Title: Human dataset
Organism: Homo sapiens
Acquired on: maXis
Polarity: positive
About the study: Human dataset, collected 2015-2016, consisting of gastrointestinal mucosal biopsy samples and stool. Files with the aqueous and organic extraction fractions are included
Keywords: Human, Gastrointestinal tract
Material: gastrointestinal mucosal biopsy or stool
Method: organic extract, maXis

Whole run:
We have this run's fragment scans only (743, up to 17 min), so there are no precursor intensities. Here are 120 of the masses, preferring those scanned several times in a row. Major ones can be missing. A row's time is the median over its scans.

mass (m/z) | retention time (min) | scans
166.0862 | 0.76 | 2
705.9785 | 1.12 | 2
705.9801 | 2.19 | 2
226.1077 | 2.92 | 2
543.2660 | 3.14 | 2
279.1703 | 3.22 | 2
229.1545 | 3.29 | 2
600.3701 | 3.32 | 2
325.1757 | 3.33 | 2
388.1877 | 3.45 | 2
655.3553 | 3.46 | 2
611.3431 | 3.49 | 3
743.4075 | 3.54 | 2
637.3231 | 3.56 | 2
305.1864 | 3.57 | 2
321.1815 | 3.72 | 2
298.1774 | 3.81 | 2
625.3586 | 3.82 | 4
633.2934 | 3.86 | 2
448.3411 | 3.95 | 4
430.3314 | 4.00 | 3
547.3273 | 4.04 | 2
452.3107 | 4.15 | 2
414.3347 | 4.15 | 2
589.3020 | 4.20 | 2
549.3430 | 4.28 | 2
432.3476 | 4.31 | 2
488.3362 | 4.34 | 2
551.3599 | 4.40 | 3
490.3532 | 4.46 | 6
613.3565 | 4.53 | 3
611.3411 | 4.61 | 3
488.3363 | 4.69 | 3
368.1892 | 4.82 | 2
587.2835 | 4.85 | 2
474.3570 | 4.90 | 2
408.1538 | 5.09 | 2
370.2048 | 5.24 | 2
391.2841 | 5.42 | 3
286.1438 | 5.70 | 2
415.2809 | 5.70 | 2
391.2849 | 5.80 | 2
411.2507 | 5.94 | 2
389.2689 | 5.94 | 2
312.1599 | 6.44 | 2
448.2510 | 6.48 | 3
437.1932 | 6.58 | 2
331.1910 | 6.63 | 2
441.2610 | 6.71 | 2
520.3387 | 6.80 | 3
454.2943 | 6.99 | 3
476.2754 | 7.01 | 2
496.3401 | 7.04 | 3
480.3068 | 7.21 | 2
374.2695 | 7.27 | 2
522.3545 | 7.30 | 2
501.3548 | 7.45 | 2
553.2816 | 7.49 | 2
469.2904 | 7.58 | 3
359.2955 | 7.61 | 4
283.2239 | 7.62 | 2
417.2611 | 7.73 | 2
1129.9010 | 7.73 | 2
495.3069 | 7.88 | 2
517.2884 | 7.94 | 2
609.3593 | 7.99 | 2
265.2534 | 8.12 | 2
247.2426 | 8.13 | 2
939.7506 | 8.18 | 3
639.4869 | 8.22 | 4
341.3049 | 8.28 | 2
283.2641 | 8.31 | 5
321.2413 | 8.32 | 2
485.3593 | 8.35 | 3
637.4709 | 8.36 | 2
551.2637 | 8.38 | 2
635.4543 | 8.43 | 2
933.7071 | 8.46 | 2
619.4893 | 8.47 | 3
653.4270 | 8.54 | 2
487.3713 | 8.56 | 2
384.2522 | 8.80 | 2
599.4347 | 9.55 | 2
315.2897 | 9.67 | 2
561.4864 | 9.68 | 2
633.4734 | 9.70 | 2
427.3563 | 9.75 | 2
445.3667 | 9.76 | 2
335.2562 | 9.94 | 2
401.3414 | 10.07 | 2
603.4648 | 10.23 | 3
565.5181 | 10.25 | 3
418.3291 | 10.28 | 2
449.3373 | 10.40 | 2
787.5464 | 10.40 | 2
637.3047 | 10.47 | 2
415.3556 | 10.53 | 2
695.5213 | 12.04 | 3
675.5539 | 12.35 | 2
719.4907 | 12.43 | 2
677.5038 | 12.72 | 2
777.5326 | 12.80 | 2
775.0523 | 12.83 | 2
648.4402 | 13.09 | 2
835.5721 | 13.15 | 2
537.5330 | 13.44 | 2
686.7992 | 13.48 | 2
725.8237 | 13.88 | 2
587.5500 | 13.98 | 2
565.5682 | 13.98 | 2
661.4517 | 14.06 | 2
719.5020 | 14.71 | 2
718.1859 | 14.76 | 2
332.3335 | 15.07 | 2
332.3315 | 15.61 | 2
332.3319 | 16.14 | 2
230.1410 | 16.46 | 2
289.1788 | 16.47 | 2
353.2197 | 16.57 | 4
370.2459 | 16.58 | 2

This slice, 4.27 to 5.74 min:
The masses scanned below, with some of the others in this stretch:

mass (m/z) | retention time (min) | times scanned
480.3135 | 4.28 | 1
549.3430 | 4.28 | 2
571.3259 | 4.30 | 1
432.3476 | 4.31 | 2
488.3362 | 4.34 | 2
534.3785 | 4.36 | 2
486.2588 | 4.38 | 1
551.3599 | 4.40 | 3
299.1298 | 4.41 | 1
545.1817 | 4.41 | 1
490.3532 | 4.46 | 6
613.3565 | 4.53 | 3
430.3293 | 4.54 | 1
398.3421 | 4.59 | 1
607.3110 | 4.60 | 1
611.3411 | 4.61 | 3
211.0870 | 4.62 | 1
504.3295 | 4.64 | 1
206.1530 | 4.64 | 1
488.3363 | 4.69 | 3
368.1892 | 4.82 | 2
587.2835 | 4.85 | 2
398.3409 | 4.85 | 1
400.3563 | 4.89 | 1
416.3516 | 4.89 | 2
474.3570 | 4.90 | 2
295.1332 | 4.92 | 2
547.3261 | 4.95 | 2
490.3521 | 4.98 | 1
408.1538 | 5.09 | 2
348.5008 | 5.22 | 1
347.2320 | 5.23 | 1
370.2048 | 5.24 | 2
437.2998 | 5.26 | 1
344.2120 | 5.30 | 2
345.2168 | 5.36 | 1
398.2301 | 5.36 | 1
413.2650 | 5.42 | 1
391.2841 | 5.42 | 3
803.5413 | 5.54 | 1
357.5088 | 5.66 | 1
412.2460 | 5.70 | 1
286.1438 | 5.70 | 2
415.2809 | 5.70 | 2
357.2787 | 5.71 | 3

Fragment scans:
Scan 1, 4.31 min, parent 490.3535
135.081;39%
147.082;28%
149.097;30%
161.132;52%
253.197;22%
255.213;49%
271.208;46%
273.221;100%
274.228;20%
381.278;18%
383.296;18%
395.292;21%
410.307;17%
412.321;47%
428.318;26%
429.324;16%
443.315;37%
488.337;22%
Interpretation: Ion C29H48NO5+, likely [M+H]+ of C29H47NO5; structure open. Estimated probability 0.89.
Peak assignments: 135.081 = C9H11O+ | 149.097 = C10H13O+ | 161.132 = C12H17+ | 273.221 = C19H29O+ | 381.278 = C26H37O2+ | 383.296 = C26H39O2+ | 395.292 = C27H39O2+ | 410.307 = C27H40NO2+ | 412.321 = C27H42NO2+ | 443.315 = C28H43O4+
Ranked candidates for C29H47NO5 [M+H]+: CC(=O)OC1CC(CO)CNC12OC1CC3C4CCC5CC(O)CCC5(C)C4CCC3(C)C1C2C (in silico) (0.10) | none of these (0.90)

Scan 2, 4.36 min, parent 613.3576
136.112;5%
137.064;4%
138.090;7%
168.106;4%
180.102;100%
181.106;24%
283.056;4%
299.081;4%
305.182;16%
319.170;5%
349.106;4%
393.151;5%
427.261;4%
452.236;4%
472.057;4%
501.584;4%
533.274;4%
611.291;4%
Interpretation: Best ion formula, uncertain: C33H49N4O7+. Estimated probability 0.76.
Peak assignments: 136.112 = C9H14N+ | 138.090 = C8H12NO+ | 180.102 = C10H14NO2+ | 305.182 = C12H25N4O5+ | 319.170 = C22H23O2+

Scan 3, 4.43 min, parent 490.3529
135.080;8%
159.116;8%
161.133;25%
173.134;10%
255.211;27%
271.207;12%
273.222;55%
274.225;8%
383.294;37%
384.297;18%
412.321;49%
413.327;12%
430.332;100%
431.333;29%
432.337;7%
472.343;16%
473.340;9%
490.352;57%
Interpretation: Ion C29H48NO5+, likely [M+H]+ of C29H47NO5; structure open. Estimated probability 0.93. Likely class: Steroids and steroid derivatives.
Peak assignments: 135.080 = C9H11O+ | 159.116 = C12H15+ | 161.133 = C12H17+ | 255.211 = C19H27+ | 273.222 = C19H29O+ | 383.294 = C26H39O2+ | 412.321 = C27H42NO2+ | 430.332 = C27H44NO3+ | 472.343 = C29H46NO4+ | 490.352 = C29H48NO5+ precursor
Ranked candidates for C29H47NO5 [M+H]+: CC(=O)OC1CC(CO)CNC12OC1CC3C4CCC5CC(O)CCC5(C)C4CCC3(C)C1C2C (in silico) (0.15) | CC(=O)OC1CCC2(C)C(CCC3C2CCC2(C)C3CC3OC4(NCC(CO)CC4O)C(C)C32)C1 (in silico) (0.03) | none of these (0.82)

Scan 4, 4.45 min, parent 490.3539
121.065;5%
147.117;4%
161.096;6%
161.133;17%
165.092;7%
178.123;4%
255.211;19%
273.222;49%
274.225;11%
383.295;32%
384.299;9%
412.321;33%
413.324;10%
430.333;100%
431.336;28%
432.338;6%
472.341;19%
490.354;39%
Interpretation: Ion C29H48NO5+, likely [M+H]+ of C29H47NO5; structure open. Estimated probability 0.94. Likely class: Steroids and steroid derivatives.
Peak assignments: 121.065 = C8H9O+ | 147.117 = C11H15+ | 161.096 = C11H13O+ | 161.133 = C12H17+ | 165.092 = C10H13O2+ | 178.123 = C11H16NO+ | 255.211 = C19H27+ | 273.222 = C19H29O+ | 383.295 = C26H39O2+ | 412.321 = C27H42NO2+ | 430.333 = C27H44NO3+ | 472.341 = C29H46NO4+ | 490.354 = C29H48NO5+ precursor
Ranked candidates for C29H47NO5 [M+H]+: CC(=O)OC1CC(CO)CNC12OC1CC3C4CCC5CC(O)CCC5(C)C4CCC3(C)C1C2C (in silico) (0.15) | CC(=O)OC1CCC2(C)C(CCC3C2CCC2(C)C3CC3OC4(NCC(CO)CC4O)C(C)C32)C1 (in silico) (0.03) | none of these (0.82)

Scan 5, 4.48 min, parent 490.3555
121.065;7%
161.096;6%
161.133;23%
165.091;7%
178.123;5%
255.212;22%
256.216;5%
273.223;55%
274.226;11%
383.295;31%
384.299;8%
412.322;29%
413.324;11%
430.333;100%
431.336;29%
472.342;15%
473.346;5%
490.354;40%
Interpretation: Ion C29H48NO5+, likely [M+H]+ of C29H47NO5; structure open. Estimated probability 0.83. Likely class: Steroids and steroid derivatives. A better scan would help confirm this.
Peak assignments: 121.065 = C8H9O+ | 161.096 = C11H13O+ | 161.133 = C12H17+ | 165.091 = C10H13O2+ | 178.123 = C11H16NO+ | 255.212 = C19H27+ | 383.295 = C26H39O2+ | 412.322 = C27H42NO2+ | 430.333 = C27H44NO3+ | 472.342 = C29H46NO4+ | 490.354 = C29H48NO5+ precursor

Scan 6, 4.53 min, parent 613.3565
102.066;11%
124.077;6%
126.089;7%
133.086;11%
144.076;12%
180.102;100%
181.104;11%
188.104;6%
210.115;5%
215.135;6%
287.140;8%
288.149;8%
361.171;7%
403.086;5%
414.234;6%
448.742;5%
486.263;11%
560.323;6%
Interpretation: Best ion formula, uncertain: C33H49N4O7+. A better scan would help confirm this. Estimated probability 0.73.
Peak assignments: 102.066 = C3H8N3O+ | 144.076 = C5H10N3O2+ | 180.102 = C10H14NO2+ | 288.149 = C19H18N3+ | 361.171 = C14H25N4O7+ | 486.263 = C31H36NO4+

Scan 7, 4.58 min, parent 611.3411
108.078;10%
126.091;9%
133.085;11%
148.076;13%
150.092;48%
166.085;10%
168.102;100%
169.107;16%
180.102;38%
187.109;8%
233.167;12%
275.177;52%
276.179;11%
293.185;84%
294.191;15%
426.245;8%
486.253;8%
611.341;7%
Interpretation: Ion C33H47N4O7+, likely [M+H]+ of C33H46N4O7; structure open. Estimated probability 0.81.
Peak assignments: 126.091 = C7H12NO+ | 148.076 = C9H10NO+ | 150.092 = C9H12NO+ | 166.085 = C9H12NO2+ | 168.102 = C9H14NO2+ | 180.102 = C10H14NO2+ | 187.109 = C8H15N2O3+ | 293.185 = C16H25N2O3+ | 426.245 = C22H36NO7+ | 611.341 = C33H47N4O7+ precursor

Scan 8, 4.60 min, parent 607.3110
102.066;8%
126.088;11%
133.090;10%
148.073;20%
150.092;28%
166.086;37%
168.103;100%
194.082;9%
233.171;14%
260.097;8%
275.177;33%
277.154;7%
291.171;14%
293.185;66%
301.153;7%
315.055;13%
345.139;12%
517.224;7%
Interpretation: Best ion formula, uncertain: C33H43N4O7+. This spectrum alone may not be enough to confirm it. Estimated probability 0.56.
Peak assignments: 102.066 = C3H8N3O+ | 166.086 = C9H12NO2+ | 168.103 = C9H14NO2+ | 194.082 = C10H12NO3+ | 275.177 = C21H23+ | 277.154 = C15H21N2O3+ | 291.171 = C16H23N2O3+ | 293.185 = C16H25N2O3+ | 301.153 = C17H21N2O3+ | 345.139 = C13H21N4O7+ | 517.224 = C31H33O7+

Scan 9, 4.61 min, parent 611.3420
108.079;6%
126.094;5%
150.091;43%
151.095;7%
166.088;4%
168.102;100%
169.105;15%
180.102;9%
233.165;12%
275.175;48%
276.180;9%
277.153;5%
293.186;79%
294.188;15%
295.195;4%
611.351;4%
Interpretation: Best ion formula, uncertain: C33H47N4O7+. Estimated probability 0.85. Likely class: Tetrapyrroles and derivatives.
Peak assignments: 108.079 = C7H10N+ | 150.091 = C9H12NO+ | 168.102 = C9H14NO2+ | 180.102 = C10H14NO2+ | 233.165 = C14H21N2O+ | 275.175 = C16H23N2O2+ | 277.153 = C15H21N2O3+ | 293.186 = C16H25N2O3+

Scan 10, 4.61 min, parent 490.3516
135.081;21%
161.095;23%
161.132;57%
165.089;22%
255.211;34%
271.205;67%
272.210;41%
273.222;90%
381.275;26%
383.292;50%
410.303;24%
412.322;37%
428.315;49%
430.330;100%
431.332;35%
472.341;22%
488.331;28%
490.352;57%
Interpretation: Composition C29H48NO5+; not identified further. Estimated probability 0.99. Likely class: Steroids and steroid derivatives.
Peak assignments: 135.081 = C9H11O+ | 161.095 = C11H13O+ | 161.132 = C12H17+ | 165.089 = C10H13O2+ | 255.211 = C19H27+ | 271.205 = C19H27O+ | 273.222 = C19H29O+ | 381.275 = C26H37O2+ | 383.292 = C26H39O2+ | 410.303 = C27H40NO2+ | 412.322 = C27H42NO2+ | 428.315 = C27H42NO3+ | 430.330 = C27H44NO3+ | 472.341 = C29H46NO4+ | 490.352 = C29H48NO5+ precursor

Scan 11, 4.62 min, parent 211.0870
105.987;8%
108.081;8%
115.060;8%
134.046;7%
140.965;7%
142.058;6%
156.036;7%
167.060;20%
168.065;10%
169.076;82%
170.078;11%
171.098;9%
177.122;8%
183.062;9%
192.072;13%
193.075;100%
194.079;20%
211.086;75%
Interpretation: Precursor loses H2O to 193.075, C2H2O to 169.076. Ranked ion formulas (unconfirmed): C13H11N2O+, score 0.87. The first would be C13H10N2O as [M+H]+. If C13H11N2O+: assigned ions: 193.075 C13H9N2+, 169.076 C11H9N2+, 167.060 C11H7N2+. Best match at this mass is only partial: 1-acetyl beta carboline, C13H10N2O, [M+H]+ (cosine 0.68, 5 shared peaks).

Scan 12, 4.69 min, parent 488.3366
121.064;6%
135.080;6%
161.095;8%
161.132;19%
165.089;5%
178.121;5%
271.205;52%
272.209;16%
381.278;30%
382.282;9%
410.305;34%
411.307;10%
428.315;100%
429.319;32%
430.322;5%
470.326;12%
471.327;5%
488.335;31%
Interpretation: Composition C29H46NO5+; not identified further. Estimated probability 1.00.
Peak assignments: 121.064 = C8H9O+ | 135.080 = C9H11O+ | 161.095 = C11H13O+ | 161.132 = C12H17+ | 165.089 = C10H13O2+ | 178.121 = C11H16NO+ | 271.205 = C19H27O+ | 381.278 = C26H37O2+ | 410.305 = C27H40NO2+ | 428.315 = C27H42NO3+ | 470.326 = C29H44NO4+ | 488.335 = C29H46NO5+ precursor

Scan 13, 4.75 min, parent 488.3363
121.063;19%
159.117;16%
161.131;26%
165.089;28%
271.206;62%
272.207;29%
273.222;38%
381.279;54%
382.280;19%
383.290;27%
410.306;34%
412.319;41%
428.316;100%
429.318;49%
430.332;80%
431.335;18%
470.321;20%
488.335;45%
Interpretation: Ion C29H46NO5+, likely [M+H]+ of C29H45NO5; structure open. Estimated probability 0.91. Likely class: Steroids and steroid derivatives.
Peak assignments: 121.063 = C8H9O+ | 159.117 = C12H15+ | 161.131 = C12H17+ | 165.089 = C10H13O2+ | 271.206 = C19H27O+ | 273.222 = C19H29O+ | 381.279 = C26H37O2+ | 383.290 = C26H39O2+ | 410.306 = C27H40NO2+ | 412.319 = C27H42NO2+ | 428.316 = C27H42NO3+ | 430.332 = C27H44NO3+ | 470.321 = C29H44NO4+ | 488.335 = C29H46NO5+ precursor
Ranked candidates for C29H45NO5 [M+H]+: CC(=O)OC1CCC2(C)C(CCC3C2CCC2(C)C3CC3OC4(OCC(C)CC4=NO)C(C)C32)C1 (0.17) | CC(=O)OC1CCC2(C)C(CCC3C2CCC2(C)C3CC3OC4(CC(C)CO4)C(=NO)C(C)C32)C1 (0.05) | none of these (0.78)

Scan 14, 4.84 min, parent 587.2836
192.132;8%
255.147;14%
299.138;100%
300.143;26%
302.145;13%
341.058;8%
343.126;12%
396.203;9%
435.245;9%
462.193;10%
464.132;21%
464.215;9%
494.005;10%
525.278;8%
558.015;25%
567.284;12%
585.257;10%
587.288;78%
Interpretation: Level 4: C31H35FN8O3 | [M+H]+.
Peak assignments: 567.284 = C31H35N8O3+ | 587.288 = C31H36FN8O3+ precursor

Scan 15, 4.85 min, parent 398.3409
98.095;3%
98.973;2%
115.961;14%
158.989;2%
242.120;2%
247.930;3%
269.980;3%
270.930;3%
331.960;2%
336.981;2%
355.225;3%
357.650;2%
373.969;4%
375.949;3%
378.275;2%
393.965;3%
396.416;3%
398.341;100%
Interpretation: Composition C27H44NO+; not identified further. This ion alone may not settle the call.

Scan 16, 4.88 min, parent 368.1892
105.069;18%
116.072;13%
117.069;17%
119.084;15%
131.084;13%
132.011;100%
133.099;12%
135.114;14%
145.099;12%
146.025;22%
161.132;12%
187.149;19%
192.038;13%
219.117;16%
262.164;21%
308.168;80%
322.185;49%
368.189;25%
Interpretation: Ion C19H30NO4S+, likely [M+H]+ of C19H29NO4S; structure open. Estimated probability 0.86.
Peak assignments: 105.069 = C8H9+ | 116.072 = C5H10NO2+ | 117.069 = C9H9+ | 119.084 = C9H11+ | 131.084 = C10H11+ | 132.011 = C4H6NO2S+ | 146.025 = C5H8NO2S+ | 161.132 = C12H17+ | 187.149 = C14H19+ | 219.117 = C17H15+ | 308.168 = C17H26NO2S+ | 322.185 = C18H28NO2S+ | 368.189 = C19H30NO4S+ precursor

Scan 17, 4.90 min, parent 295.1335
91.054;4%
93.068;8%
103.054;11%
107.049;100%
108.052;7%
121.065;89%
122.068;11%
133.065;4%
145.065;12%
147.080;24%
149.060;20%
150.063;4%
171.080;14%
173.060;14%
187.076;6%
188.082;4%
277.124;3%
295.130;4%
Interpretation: Ion C19H19O3+, likely [M+H]+ of C19H18O3; structure open. Estimated probability 0.73.
Peak assignments: 91.054 = C7H7+ | 93.068 = C7H9+ | 103.054 = C8H7+ | 107.049 = C7H7O+ | 121.065 = C8H9O+ | 133.065 = C9H9O+ | 145.065 = C10H9O+ | 147.080 = C10H11O+ | 149.060 = C9H9O2+ | 171.080 = C12H11O+ | 173.060 = C11H9O2+ | 295.130 = C19H19O3+ precursor

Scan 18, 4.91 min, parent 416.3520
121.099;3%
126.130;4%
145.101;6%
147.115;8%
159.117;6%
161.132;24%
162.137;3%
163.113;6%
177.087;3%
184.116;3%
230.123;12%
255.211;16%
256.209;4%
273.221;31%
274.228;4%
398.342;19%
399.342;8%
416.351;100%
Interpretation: [M+H]+ of C27H45NO2, probably Tomatidine, CC1CCC2(NC1)OC1CC3C4CCC5CC(O)CCC5(C)C4CCC3(C)C1C2C. Estimated probability 0.85. Likely class: Steroids and steroid derivatives.
Peak assignments: 145.101 = C11H13+ | 159.117 = C12H15+ | 161.132 = C12H17+ | 163.113 = C11H15O+ | 255.211 = C19H27+ | 273.221 = C19H29O+ | 398.342 = C27H44NO+ | 416.351 = C27H46NO2+ precursor
Ranked candidates for C27H45NO2 [M+H]+: Tomatidine, CC1CCC2(NC1)OC1CC3C4CCC5CC(O)CCC5(C)C4CCC3(C)C1C2C (0.85) | none of these (0.15)

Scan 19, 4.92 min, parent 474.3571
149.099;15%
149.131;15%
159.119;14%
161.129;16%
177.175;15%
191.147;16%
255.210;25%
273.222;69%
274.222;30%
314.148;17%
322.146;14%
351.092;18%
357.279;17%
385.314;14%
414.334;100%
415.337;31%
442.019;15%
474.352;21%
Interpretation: Composition C29H48NO4+; not identified further. Much of the strong signal is not assigned to this ion.

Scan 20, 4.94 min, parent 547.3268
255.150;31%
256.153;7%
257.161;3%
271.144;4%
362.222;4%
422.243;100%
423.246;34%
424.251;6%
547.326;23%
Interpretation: Ion C32H43N4O4+, likely [M+H]+ of C32H42N4O4; structure open. Estimated probability 0.80. Likely class: Tetrapyrroles and derivatives.
Peak assignments: 255.150 = C16H19N2O+ | 362.222 = C23H28N3O+ | 547.326 = C32H43N4O4+ precursor

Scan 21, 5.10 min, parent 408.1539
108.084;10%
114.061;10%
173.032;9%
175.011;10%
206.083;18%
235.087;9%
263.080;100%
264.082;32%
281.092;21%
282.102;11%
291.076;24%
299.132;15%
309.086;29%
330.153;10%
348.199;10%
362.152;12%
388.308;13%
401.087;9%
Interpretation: Ion C22H22N3O5+, likely [M+H]+ of C22H21N3O5; structure open. A better scan would help confirm this. Estimated probability 0.80.
Peak assignments: 235.087 = C15H11N2O+ | 263.080 = C16H11N2O2+ | 281.092 = C16H13N2O3+ | 282.102 = C19H12N3+ | 291.076 = C17H11N2O3+ | 309.086 = C17H13N2O4+
Ranked candidates for C22H21N3O5 [M+H]+: CC(C)C(NC(=O)c1cc2c([nH]c3ccccc32)c(-c2ccc(CO)o2)n1)C(=O)O (in silico) (0.15) | none of these (0.85)

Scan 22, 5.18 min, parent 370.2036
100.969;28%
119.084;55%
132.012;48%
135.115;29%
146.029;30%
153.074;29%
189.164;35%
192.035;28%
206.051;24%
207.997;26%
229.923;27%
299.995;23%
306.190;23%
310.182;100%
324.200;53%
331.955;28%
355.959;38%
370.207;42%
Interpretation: Best ion formula, uncertain: C19H32NO4S+.

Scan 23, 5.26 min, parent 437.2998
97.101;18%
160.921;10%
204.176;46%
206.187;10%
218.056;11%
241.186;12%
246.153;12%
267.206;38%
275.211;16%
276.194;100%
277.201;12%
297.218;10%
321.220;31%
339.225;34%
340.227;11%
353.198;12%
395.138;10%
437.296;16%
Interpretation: By mass alone: 97.101 C7H13+.

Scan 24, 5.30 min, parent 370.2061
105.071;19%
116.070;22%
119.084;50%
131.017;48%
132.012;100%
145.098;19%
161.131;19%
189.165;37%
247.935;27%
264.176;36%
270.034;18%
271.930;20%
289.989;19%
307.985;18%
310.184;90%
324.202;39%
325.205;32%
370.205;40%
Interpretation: Best ion formula, uncertain: C19H32NO4S+. A better scan would help confirm this.

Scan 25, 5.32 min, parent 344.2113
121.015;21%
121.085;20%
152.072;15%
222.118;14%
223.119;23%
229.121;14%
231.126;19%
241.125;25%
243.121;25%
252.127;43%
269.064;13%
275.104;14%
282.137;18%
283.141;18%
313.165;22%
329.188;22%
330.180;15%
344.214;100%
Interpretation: By mass alone: 121.085 C5H13O3+.

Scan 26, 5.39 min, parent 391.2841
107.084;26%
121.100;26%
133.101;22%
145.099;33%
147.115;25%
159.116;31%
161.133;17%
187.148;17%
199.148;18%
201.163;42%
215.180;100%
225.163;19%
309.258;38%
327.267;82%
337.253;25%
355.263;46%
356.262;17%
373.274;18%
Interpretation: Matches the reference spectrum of 12-Ketolithocholic acid. Formula C24H38O4, ion [M+H]+, structure CC(CCC(=O)O)C1CCC2C3CCC4CC(O)CCC4(C)C3CC(=O)C12C. No standard was run, so an isomer is possible.
Peak assignments: 107.084 = C8H11+ | 121.100 = C9H13+ | 133.101 = C10H13+ | 147.115 = C11H15+ | 159.116 = C12H15+ | 161.133 = C12H17+ | 187.148 = C14H19+ | 199.148 = C15H19+ | 201.163 = C15H21+ | 215.180 = C16H23+ | 309.258 = C23H33+ | 327.267 = C23H35O+ | 337.253 = C24H33O+ | 355.263 = C24H35O2+ | 373.274 = C24H37O3+

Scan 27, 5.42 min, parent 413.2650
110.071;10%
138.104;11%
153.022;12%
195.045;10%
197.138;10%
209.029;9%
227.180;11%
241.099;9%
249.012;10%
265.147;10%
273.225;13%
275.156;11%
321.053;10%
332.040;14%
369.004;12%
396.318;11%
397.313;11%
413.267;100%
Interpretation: Elutes with scan 26, and together they fit one molecule, C24H38O4, as [M+H]+ there and [M+Na]+ here. That would make the ion C24H38NaO4+.

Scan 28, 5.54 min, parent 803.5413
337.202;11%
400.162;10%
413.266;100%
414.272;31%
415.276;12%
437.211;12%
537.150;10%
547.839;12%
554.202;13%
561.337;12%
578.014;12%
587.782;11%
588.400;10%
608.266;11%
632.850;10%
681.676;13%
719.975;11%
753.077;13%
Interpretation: Best ion formula, uncertain: C48H76NaO8+.

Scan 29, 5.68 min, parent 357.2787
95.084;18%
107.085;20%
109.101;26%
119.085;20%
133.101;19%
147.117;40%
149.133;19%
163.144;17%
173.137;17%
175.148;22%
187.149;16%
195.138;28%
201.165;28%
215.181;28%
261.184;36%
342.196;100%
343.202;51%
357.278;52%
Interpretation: Best ion formula, uncertain: C24H37O2+.

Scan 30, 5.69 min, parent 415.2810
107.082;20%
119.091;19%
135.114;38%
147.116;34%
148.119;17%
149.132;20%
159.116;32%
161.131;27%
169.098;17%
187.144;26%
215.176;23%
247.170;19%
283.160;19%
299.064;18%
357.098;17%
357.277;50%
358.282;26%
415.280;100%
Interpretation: Best ion formula, uncertain: C24H40NaO4+. Estimated probability 0.66. Likely class: Steroids and steroid derivatives.
Peak assignments: 147.116 = C11H15+ | 149.132 = C11H17+ | 159.116 = C12H15+ | 161.131 = C12H17+ | 247.170 = C16H23O2+ | 415.280 = C24H40NaO4+ precursor

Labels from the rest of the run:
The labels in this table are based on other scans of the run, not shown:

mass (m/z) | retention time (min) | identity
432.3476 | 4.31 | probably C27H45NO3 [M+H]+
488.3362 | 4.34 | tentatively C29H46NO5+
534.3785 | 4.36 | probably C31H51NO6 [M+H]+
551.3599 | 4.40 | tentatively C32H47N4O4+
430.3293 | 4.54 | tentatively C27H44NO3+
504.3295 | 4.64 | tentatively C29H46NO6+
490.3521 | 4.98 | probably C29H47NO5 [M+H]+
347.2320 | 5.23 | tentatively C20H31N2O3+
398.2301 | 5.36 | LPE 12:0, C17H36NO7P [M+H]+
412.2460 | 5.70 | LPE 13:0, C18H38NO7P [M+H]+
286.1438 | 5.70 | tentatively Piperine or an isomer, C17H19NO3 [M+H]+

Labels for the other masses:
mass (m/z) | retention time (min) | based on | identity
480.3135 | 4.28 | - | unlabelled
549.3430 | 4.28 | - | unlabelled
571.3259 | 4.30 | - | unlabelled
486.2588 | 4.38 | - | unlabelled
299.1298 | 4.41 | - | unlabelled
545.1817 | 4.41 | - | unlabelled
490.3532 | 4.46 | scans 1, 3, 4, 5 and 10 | probably C29H47NO5 [M+H]+
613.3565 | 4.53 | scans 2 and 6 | tentatively C33H49N4O7+
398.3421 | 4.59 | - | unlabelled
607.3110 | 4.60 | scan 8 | tentatively C33H43N4O7+
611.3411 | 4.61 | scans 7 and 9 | probably C33H46N4O7 [M+H]+
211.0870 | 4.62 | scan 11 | unlabelled
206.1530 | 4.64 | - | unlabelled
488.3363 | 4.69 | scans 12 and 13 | probably C29H45NO5 [M+H]+
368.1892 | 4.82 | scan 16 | probably C19H29NO4S [M+H]+
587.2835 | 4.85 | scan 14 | probably C31H35FN8O3 [M+H]+
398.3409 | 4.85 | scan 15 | probably C27H44NO+
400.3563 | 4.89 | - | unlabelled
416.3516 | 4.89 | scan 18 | likely Tomatidine, C27H45NO2 [M+H]+
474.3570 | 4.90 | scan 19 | probably C29H48NO4+ (the spectrum may be mixed)
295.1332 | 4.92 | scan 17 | probably C19H18O3 [M+H]+
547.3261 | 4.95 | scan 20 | probably C32H42N4O4 [M+H]+
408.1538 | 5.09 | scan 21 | probably C22H21N3O5 [M+H]+
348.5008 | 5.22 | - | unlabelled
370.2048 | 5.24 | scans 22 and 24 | tentatively C19H32NO4S+
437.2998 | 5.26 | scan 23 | unlabelled
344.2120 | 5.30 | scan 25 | unlabelled
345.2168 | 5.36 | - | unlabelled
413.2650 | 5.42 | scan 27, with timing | probably [M+Na]+ of the molecule that gives 391.2841 (putatively 12-Ketolithocholic acid)
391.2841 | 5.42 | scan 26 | putatively 12-Ketolithocholic acid, C24H38O4 [M+H]+
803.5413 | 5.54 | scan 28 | tentatively C48H76NaO8+
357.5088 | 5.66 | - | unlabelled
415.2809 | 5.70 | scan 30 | tentatively C24H40NaO4+
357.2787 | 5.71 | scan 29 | tentatively C24H37O2+

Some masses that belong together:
- At 5.42 min, 2 masses probably come from one molecule, putatively 12-Ketolithocholic acid (C24H38O4): 391.2841 [M+H]+ and 413.2650 [M+Na]+.